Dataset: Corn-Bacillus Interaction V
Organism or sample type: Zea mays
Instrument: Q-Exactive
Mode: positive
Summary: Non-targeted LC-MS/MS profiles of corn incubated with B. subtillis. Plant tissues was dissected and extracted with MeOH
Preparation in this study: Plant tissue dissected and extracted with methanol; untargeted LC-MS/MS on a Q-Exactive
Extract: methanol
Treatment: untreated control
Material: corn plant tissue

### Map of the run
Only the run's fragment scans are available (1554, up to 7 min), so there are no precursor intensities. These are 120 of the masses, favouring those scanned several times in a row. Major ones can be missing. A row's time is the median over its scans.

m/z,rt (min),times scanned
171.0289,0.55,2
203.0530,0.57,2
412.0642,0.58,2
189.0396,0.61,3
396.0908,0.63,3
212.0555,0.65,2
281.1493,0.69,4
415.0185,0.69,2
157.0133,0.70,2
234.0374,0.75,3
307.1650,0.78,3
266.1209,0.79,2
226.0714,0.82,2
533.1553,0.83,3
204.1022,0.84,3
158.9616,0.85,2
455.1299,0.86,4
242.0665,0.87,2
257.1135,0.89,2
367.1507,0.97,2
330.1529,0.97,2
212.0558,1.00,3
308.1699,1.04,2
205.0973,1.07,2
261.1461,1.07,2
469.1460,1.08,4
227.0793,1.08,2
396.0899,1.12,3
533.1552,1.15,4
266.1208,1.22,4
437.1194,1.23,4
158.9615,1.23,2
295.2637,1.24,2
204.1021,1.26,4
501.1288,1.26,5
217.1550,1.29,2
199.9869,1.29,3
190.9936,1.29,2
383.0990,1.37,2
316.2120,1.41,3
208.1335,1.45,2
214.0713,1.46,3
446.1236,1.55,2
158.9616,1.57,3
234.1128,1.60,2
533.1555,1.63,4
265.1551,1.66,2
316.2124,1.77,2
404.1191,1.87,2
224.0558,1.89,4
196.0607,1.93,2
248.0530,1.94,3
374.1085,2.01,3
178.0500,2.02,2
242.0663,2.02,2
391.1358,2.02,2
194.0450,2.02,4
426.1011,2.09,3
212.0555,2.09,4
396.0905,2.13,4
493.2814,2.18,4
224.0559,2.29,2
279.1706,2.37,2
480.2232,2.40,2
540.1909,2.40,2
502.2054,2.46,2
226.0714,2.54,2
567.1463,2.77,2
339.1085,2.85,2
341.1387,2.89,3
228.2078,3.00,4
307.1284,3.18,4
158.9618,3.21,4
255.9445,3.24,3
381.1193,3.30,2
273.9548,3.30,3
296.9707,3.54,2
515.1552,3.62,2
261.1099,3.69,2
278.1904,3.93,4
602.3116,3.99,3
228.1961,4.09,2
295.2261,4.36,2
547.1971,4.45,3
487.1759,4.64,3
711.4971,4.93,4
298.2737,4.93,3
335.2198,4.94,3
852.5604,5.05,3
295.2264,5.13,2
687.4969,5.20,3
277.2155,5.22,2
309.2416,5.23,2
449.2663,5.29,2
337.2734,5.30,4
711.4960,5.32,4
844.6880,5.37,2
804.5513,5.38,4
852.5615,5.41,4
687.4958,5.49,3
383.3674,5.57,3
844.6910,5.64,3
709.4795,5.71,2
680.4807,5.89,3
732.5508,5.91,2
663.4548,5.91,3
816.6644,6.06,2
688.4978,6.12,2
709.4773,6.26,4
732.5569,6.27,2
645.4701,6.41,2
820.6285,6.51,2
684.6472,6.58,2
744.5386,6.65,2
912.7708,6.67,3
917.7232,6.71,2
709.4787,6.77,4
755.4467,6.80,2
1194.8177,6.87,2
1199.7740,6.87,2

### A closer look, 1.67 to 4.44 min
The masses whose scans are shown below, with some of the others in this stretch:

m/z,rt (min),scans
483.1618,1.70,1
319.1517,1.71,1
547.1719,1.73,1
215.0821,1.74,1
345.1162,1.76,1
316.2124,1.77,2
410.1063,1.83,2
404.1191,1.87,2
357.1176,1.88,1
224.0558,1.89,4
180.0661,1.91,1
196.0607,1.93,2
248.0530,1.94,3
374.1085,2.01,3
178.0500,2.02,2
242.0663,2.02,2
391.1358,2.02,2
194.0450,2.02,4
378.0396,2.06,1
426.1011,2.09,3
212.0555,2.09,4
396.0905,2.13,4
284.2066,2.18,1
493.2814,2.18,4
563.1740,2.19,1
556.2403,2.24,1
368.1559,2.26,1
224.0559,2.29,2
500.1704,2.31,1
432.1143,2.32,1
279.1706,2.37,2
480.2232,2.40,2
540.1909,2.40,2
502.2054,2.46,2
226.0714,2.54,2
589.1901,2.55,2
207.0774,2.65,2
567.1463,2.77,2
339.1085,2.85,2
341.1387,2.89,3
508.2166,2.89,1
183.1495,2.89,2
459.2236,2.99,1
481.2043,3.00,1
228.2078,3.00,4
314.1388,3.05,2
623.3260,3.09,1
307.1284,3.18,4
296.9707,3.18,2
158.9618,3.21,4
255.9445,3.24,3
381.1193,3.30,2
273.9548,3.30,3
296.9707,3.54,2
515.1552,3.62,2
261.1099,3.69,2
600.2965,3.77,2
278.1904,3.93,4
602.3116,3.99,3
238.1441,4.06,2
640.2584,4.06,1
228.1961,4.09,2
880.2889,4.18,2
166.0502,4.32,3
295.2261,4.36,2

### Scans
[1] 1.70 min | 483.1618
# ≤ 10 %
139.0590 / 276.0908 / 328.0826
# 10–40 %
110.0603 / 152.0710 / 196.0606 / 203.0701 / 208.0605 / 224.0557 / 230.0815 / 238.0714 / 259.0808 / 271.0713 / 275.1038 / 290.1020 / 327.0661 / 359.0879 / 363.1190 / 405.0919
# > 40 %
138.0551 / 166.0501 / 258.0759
Tentative composition C21H27N2O11+.
Fragment ions:
  m/z 110.0603 C6H8NO+
  m/z 138.0551 C7H8NO2+
  m/z 152.0710 C8H10NO2+
  m/z 166.0501 C8H8NO3+
  m/z 196.0606 C9H10NO4+
  m/z 203.0701 C12H11O3+
  m/z 208.0605 C10H10NO4+
  m/z 224.0557 C10H10NO5+
  m/z 230.0815 C13H12NO3+
  m/z 238.0714 C11H12NO5+
  m/z 258.0759 C14H12NO4+
  m/z 271.0713 C14H11N2O4+
  m/z 275.1038 C14H15N2O4+
  m/z 290.1020 C15H16NO5+
  m/z 327.0661 C9H15N2O11+
  m/z 363.1190 C17H19N2O7+
  m/z 405.0919 C18H17N2O9+

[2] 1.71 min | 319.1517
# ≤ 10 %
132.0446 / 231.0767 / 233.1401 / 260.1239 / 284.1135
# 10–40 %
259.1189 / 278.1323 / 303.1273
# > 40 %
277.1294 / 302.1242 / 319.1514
Tentative composition C14H19N6O3+.
Fragment ions:
  m/z 231.0767 C12H11N2O3+ loss of C2H8N4
  m/z 233.1401 C12H17N4O+ loss of C2H2N2O2
  m/z 259.1189 C13H15N4O2+ loss of CH4N2O
  m/z 277.1294 C13H17N4O3+ loss of CH2N2
  m/z 284.1135 C14H14N5O2+ loss of H2O + NH3
  m/z 302.1242 C14H16N5O3+ loss of NH3
  m/z 319.1514 C14H19N6O3+ precursor

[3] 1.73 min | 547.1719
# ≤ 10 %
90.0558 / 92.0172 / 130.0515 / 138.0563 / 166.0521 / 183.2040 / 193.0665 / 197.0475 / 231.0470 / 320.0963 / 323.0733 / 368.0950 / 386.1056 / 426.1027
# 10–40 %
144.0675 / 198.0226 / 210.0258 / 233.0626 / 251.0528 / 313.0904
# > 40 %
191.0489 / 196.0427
Tentative composition C21H31N4O11S+.
Fragment ions:
  m/z 90.0558 C3H8NO2+
  m/z 92.0172 C2H6NOS+
  m/z 144.0675 C9H8N2+•
  m/z 196.0427 C9H10NO2S+
  m/z 198.0226 C8H8NO3S+
  m/z 210.0258 C5H8NO8+
  m/z 251.0528 C16H11OS+
  m/z 386.1056 C20H20NO5S+
  m/z 426.1027 C18H20NO11+

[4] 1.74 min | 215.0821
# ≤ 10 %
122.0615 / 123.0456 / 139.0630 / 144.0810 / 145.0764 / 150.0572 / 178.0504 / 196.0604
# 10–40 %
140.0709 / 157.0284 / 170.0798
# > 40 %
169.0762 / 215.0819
C12H11N2O2+; most likely C12H10N2O2 as [M+H]+. No structure assigned.
Fragment ions:
  m/z 144.0810 C10H10N+ loss of C2HNO2
  m/z 145.0764 C9H9N2+ loss of C3H2O2
  m/z 169.0762 C11H9N2+ loss of CH2O2
  m/z 215.0819 C12H11N2O2+ precursor

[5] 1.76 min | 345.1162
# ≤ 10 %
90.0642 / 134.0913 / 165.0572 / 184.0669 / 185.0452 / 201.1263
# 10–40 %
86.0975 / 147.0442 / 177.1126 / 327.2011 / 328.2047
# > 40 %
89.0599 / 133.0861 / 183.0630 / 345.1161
Losses from the precursor: C6H10O5 to 183.0630. By mass alone: 89.0599 C4H9O2+, 86.0975 C5H12N+. Often a marker: 89.0599 (polyethylene glycol unit); isomers are possible. Formula: undetermined. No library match.

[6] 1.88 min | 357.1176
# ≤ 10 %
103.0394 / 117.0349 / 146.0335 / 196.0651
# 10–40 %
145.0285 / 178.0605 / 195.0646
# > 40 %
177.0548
C16H21O9+; most likely C16H20O9 as [M+H]+. No structure assigned.
Fragment ions:
  m/z 103.0394 C4H7O3+
  m/z 145.0285 C9H5O2+
  m/z 177.0548 C10H9O3+
  m/z 195.0646 C10H11O4+
Candidates for C16H20O9 [M+H]+, with the chance of each:
  Feruloyl Hexoside, COc1cc(C=CC(=O)OC2OC(CO)C(O)C(O)C2O)ccc1O, p=0.20
  HY-N2723, COc1cc(C=CC(=O)OCC2OC(O)C(O)C(O)C2O)ccc1O, p=0.08
  other, p=0.72

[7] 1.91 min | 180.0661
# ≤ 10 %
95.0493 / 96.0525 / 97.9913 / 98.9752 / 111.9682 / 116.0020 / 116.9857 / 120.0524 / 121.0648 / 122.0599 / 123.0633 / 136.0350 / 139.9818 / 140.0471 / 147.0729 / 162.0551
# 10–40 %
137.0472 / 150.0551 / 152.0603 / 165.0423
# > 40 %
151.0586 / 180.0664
Composition C9H10NO3+; not identified further. Possibly formed in the source.

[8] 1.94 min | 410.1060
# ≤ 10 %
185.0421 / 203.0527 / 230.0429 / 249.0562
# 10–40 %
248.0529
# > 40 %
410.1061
Composition C16H21NNaO10+; not identified further. Possibly formed in the source.
Fragment ions:
  m/z 185.0421 C6H10NaO5+
  m/z 203.0527 C6H12NaO6+
  m/z 230.0429 C10H9NNaO4+
  m/z 248.0529 C10H11NNaO5+
  m/z 410.1061 C16H21NNaO10+ precursor

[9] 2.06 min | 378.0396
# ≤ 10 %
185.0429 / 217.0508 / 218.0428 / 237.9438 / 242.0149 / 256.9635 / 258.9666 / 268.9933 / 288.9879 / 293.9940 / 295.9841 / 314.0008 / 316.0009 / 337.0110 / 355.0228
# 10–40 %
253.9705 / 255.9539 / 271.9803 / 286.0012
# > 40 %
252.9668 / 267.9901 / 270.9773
Candidate ion formulas, none certain: C16H13FN3O3S2+, score 0.45. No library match.

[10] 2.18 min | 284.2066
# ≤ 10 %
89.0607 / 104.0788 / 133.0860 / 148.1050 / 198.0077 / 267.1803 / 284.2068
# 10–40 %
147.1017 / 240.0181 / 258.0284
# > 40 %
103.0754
C12H30NO6+; most likely C12H26O6 as [M+NH4]+. No structure assigned.
Fragment ions:
  m/z 89.0607 C4H9O2+
  m/z 103.0754 C5H11O2+
  m/z 147.1017 C7H15O3+
  m/z 267.1803 C12H27O6+ loss of NH3
  m/z 284.2068 C12H30NO6+ precursor

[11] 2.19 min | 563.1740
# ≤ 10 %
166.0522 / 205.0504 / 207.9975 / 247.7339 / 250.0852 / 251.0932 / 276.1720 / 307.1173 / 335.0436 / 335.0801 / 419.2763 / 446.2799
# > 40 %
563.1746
C25H32NaO13+; most likely C25H32O13 as [M+Na]+. No structure assigned.
Fragment ions:
  m/z 205.0504 C11H9O4+
  m/z 207.9975 C7H5NaO6+•
  m/z 250.0852 C13H14O5+•
  m/z 251.0932 C13H15O5+
  m/z 276.1720 C17H24O3+•
  m/z 335.0801 C9H19O13+
  m/z 563.1746 C25H32NaO13+ precursor

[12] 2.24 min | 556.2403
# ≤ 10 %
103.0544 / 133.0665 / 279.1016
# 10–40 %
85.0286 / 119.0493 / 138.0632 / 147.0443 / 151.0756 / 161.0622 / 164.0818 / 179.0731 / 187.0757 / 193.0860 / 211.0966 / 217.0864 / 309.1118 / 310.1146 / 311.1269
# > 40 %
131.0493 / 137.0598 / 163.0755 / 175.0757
Composition C26H38NO12+; not identified further.
Fragment ions:
  m/z 85.0286 C4H5O2+
  m/z 103.0544 C8H7+
  m/z 119.0493 C8H7O+
  m/z 131.0493 C9H7O+
  m/z 137.0598 C8H9O2+
  m/z 147.0443 C9H7O2+
  m/z 151.0756 C9H11O2+
  m/z 163.0755 C10H11O2+
  m/z 175.0757 C11H11O2+
  m/z 179.0731 C13H9N+•
  m/z 187.0757 C12H11O2+
  m/z 193.0860 C11H13O3+
  m/z 211.0966 C11H15O4+
  m/z 217.0864 C13H13O3+
  m/z 279.1016 C18H15O3+

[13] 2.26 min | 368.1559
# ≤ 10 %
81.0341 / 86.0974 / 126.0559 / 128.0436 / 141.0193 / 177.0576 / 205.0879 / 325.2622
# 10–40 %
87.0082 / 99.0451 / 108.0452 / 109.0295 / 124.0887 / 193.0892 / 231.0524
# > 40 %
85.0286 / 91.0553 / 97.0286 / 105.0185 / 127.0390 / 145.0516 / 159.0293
Composition C14H26NO10+; not identified further.
Fragment ions:
  m/z 81.0341 C5H5O+
  m/z 85.0286 C4H5O2+
  m/z 87.0082 C3H3O3+
  m/z 91.0553 C7H7+
  m/z 97.0286 C5H5O2+
  m/z 99.0451 C5H7O2+
  m/z 105.0185 C3H5O4+
  m/z 109.0295 C6H5O2+
  m/z 127.0390 C6H7O3+
  m/z 141.0193 C6H5O4+
  m/z 159.0293 C6H7O5+

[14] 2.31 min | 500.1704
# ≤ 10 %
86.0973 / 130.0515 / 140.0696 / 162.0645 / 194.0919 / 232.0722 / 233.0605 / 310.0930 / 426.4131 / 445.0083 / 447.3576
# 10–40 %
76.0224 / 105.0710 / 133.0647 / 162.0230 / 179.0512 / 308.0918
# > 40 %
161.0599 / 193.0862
C21H30N3O9S+; most likely C21H29N3O9S as [M+H]+. No structure assigned.
Fragment ions:
  m/z 76.0224 C2H6NS+
  m/z 105.0710 C8H9+
  m/z 133.0647 C9H9O+
  m/z 161.0599 C10H9O2+
  m/z 162.0230 C5H8NO3S+
  m/z 179.0512 C8H9N3S+•
  m/z 193.0862 C11H13O3+
  m/z 232.0722 C11H10N3O3+
  m/z 310.0930 C14H16NO7+
Candidates for C21H29N3O9S [M+H]+, with the chance of each:
  S-sinapylglutathione, COc1cc(C=CCSCC(NC(=O)CCC(N)C(=O)O)C(=O)NCC(=O)O)cc(OC)c1O, p=0.43
  sinapyl-glutathione, COc1cc(C=CCNC(CCC(=O)NC(CS)C(=O)NCC(=O)O)C(=O)O)cc(OC)c1O, p=0.06
  other, p=0.51

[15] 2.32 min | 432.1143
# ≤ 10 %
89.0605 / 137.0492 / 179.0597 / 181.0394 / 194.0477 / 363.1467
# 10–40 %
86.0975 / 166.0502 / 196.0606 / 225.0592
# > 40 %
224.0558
C17H22NO12+; most likely C17H21NO12 as [M+H]+. No structure assigned. Class: Organooxygen compounds.
Fragment ions:
  m/z 86.0975 C5H12N+
  m/z 89.0605 C4H9O2+
  m/z 166.0502 C8H8NO3+
  m/z 196.0606 C9H10NO4+
  m/z 224.0558 C10H10NO5+

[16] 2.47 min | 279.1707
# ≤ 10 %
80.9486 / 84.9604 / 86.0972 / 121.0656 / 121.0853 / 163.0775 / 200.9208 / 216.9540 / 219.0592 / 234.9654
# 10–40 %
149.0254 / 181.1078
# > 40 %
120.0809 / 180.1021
C15H23N2O3+; most likely C15H22N2O3 as [M+H]+. No structure assigned.
Fragment ions:
  m/z 120.0809 C8H10N+
  m/z 180.1021 C10H14NO2+ loss of C5H9NO

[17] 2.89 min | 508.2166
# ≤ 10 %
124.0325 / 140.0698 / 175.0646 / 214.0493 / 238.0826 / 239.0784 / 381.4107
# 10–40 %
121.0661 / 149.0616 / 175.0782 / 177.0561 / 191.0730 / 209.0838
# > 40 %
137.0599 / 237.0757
Tentative composition C25H34NO10+. This scan alone may not settle the call.
Fragment ions:
  m/z 137.0599 C8H9O2+
  m/z 191.0730 C14H9N+•
  m/z 209.0838 C14H11NO+•
  m/z 214.0493 C12H8NO3+
  m/z 237.0757 C12H13O5+

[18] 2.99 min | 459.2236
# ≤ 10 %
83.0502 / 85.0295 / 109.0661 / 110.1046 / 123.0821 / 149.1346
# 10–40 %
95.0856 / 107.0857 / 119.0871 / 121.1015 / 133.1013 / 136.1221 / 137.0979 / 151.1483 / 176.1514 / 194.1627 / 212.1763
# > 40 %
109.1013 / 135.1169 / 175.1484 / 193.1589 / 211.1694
[M+H]+ of C22H34O10; a weak lead is CC1=CC(=O)CC(C)(C)C1CCC(C)OC1OC(COC(=O)CC(=O)O)C(O)C(O)C1O or something close to it.
Fragment ions:
  m/z 83.0502 C5H7O+
  m/z 85.0295 C4H5O2+
  m/z 95.0856 C7H11+
  m/z 107.0857 C8H11+
  m/z 109.1013 C8H13+
  m/z 121.1015 C9H13+
  m/z 133.1013 C10H13+
  m/z 135.1169 C10H15+
  m/z 151.1483 C11H19+
  m/z 175.1484 C13H19+
  m/z 193.1589 C13H21O+
  m/z 211.1694 C13H23O2+

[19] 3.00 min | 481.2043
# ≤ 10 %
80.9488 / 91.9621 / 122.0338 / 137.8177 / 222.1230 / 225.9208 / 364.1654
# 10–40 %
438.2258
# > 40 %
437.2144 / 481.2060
Elutes with scan 18, and together they fit one molecule, C22H34O10, as [M+H]+ there and [M+Na]+ here. [M+Na]+ of C22H34O10; a weak lead is CC1=CC(=O)CC(C)(C)C1CCC(C)OC1OC(COC(=O)CC(=O)O)C(O)C(O)C1O or something close to it. Another ion of the same compound would help confirm this.
Fragment ions:
  m/z 437.2144 C21H34NaO8+ loss of CO2
  m/z 481.2060 C22H34NaO10+ precursor

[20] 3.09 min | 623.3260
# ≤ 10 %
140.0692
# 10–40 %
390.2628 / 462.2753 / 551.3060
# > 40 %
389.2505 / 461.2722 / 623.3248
Losses from the precursor: C6H10O5 to 461.2722. Candidate ion formulas, none certain: C33H51O9S+, score 0.08. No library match.

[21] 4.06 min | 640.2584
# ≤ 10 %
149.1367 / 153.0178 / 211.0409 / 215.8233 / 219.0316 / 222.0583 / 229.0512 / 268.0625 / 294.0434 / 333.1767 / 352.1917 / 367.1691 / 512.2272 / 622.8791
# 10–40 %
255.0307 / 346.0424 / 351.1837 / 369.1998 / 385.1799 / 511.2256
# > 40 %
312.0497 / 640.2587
Candidate ion formulas, none certain: C34H44NO7P2+, score 0.10. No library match.

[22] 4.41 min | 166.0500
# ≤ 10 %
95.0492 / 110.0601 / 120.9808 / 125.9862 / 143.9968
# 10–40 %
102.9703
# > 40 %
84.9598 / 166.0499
Likely calcium adduct ion: CaC2H12N3O3+.

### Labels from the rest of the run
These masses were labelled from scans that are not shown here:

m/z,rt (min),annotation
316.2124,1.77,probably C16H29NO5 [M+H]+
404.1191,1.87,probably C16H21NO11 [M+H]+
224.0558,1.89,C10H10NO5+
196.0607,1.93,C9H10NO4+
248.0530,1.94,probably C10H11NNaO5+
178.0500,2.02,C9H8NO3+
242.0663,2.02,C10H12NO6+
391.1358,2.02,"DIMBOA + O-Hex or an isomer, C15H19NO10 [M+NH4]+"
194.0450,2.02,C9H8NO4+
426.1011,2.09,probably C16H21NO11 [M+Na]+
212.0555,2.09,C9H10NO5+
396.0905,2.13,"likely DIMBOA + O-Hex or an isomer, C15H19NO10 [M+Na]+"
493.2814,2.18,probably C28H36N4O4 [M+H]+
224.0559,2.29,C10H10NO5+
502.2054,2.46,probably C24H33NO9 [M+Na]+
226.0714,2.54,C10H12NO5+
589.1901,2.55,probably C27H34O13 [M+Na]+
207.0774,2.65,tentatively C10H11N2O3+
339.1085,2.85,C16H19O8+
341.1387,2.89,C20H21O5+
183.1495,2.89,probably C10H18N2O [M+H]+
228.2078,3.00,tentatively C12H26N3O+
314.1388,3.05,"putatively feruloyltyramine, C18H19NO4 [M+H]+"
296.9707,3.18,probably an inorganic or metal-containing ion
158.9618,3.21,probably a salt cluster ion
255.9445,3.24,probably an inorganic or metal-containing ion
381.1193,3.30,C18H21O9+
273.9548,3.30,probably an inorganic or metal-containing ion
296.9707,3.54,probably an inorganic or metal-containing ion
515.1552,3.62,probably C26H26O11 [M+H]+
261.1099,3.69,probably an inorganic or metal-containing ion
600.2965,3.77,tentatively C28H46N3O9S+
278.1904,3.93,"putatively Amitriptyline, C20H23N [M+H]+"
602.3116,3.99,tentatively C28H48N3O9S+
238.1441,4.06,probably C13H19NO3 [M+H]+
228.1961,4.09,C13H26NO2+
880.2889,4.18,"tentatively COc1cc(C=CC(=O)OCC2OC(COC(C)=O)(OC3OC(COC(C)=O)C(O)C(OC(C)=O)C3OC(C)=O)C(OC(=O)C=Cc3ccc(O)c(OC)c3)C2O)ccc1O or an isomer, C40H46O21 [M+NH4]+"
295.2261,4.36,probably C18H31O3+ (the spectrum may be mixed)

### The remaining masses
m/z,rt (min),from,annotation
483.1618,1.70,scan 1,tentatively C21H27N2O11+
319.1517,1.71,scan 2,tentatively C14H19N6O3+
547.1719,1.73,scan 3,tentatively C21H31N4O11S+
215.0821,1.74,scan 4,probably C12H10N2O2 [M+H]+
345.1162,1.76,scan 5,not assigned
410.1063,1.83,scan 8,C16H21NNaO10+
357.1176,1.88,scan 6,probably C16H20O9 [M+H]+
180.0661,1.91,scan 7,probably C9H10NO3+
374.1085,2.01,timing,probably [M+H]+ of the molecule that gives 391.1358 (DIMBOA + O-Hex or an isomer)
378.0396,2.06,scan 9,not assigned
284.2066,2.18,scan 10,probably C12H26O6 [M+NH4]+
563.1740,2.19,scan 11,probably C25H32O13 [M+Na]+
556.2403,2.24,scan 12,C26H38NO12+
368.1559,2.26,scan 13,C14H26NO10+
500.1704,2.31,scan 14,probably C21H29N3O9S [M+H]+
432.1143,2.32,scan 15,probably C17H21NO12 [M+H]+
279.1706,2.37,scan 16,probably C15H22N2O3 [M+H]+
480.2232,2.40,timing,probably [M+H]+ of the molecule that gives 502.2054 (C24H33NO9)
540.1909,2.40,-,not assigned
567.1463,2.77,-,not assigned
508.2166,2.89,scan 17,tentatively C25H34NO10+
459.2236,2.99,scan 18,"tentatively CC1=CC(=O)CC(C)(C)C1CCC(C)OC1OC(COC(=O)CC(=O)O)C(O)C(O)C1O or an isomer, C22H34O10 [M+H]+"
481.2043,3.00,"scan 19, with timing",probably [M+Na]+ of the molecule that gives 459.2236 (C22H34O10)
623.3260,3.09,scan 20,not assigned
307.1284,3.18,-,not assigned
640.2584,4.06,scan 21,not assigned
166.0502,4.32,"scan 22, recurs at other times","probably a calcium adduct ion (perhaps background, or a peak's tail)"

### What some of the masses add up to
- At 2.02 min, 2 masses probably come from one molecule, DIMBOA + O-Hex or an isomer (C15H19NO10): 391.1358 [M+NH4]+ and 374.1085 [M+H]+.
- At 2.46 min, 2 masses probably come from one molecule, C24H33NO9: 502.2054 [M+Na]+ and 480.2232 [M+H]+.
- At 2.99 min, 2 masses probably come from one molecule, tentatively CC1=CC(=O)CC(C)(C)C1CCC(C)OC1OC(COC(=O)CC(=O)O)C(O)C(O)C1O or an isomer (C22H34O10): 459.2236 [M+H]+ and 481.2043 [M+Na]+.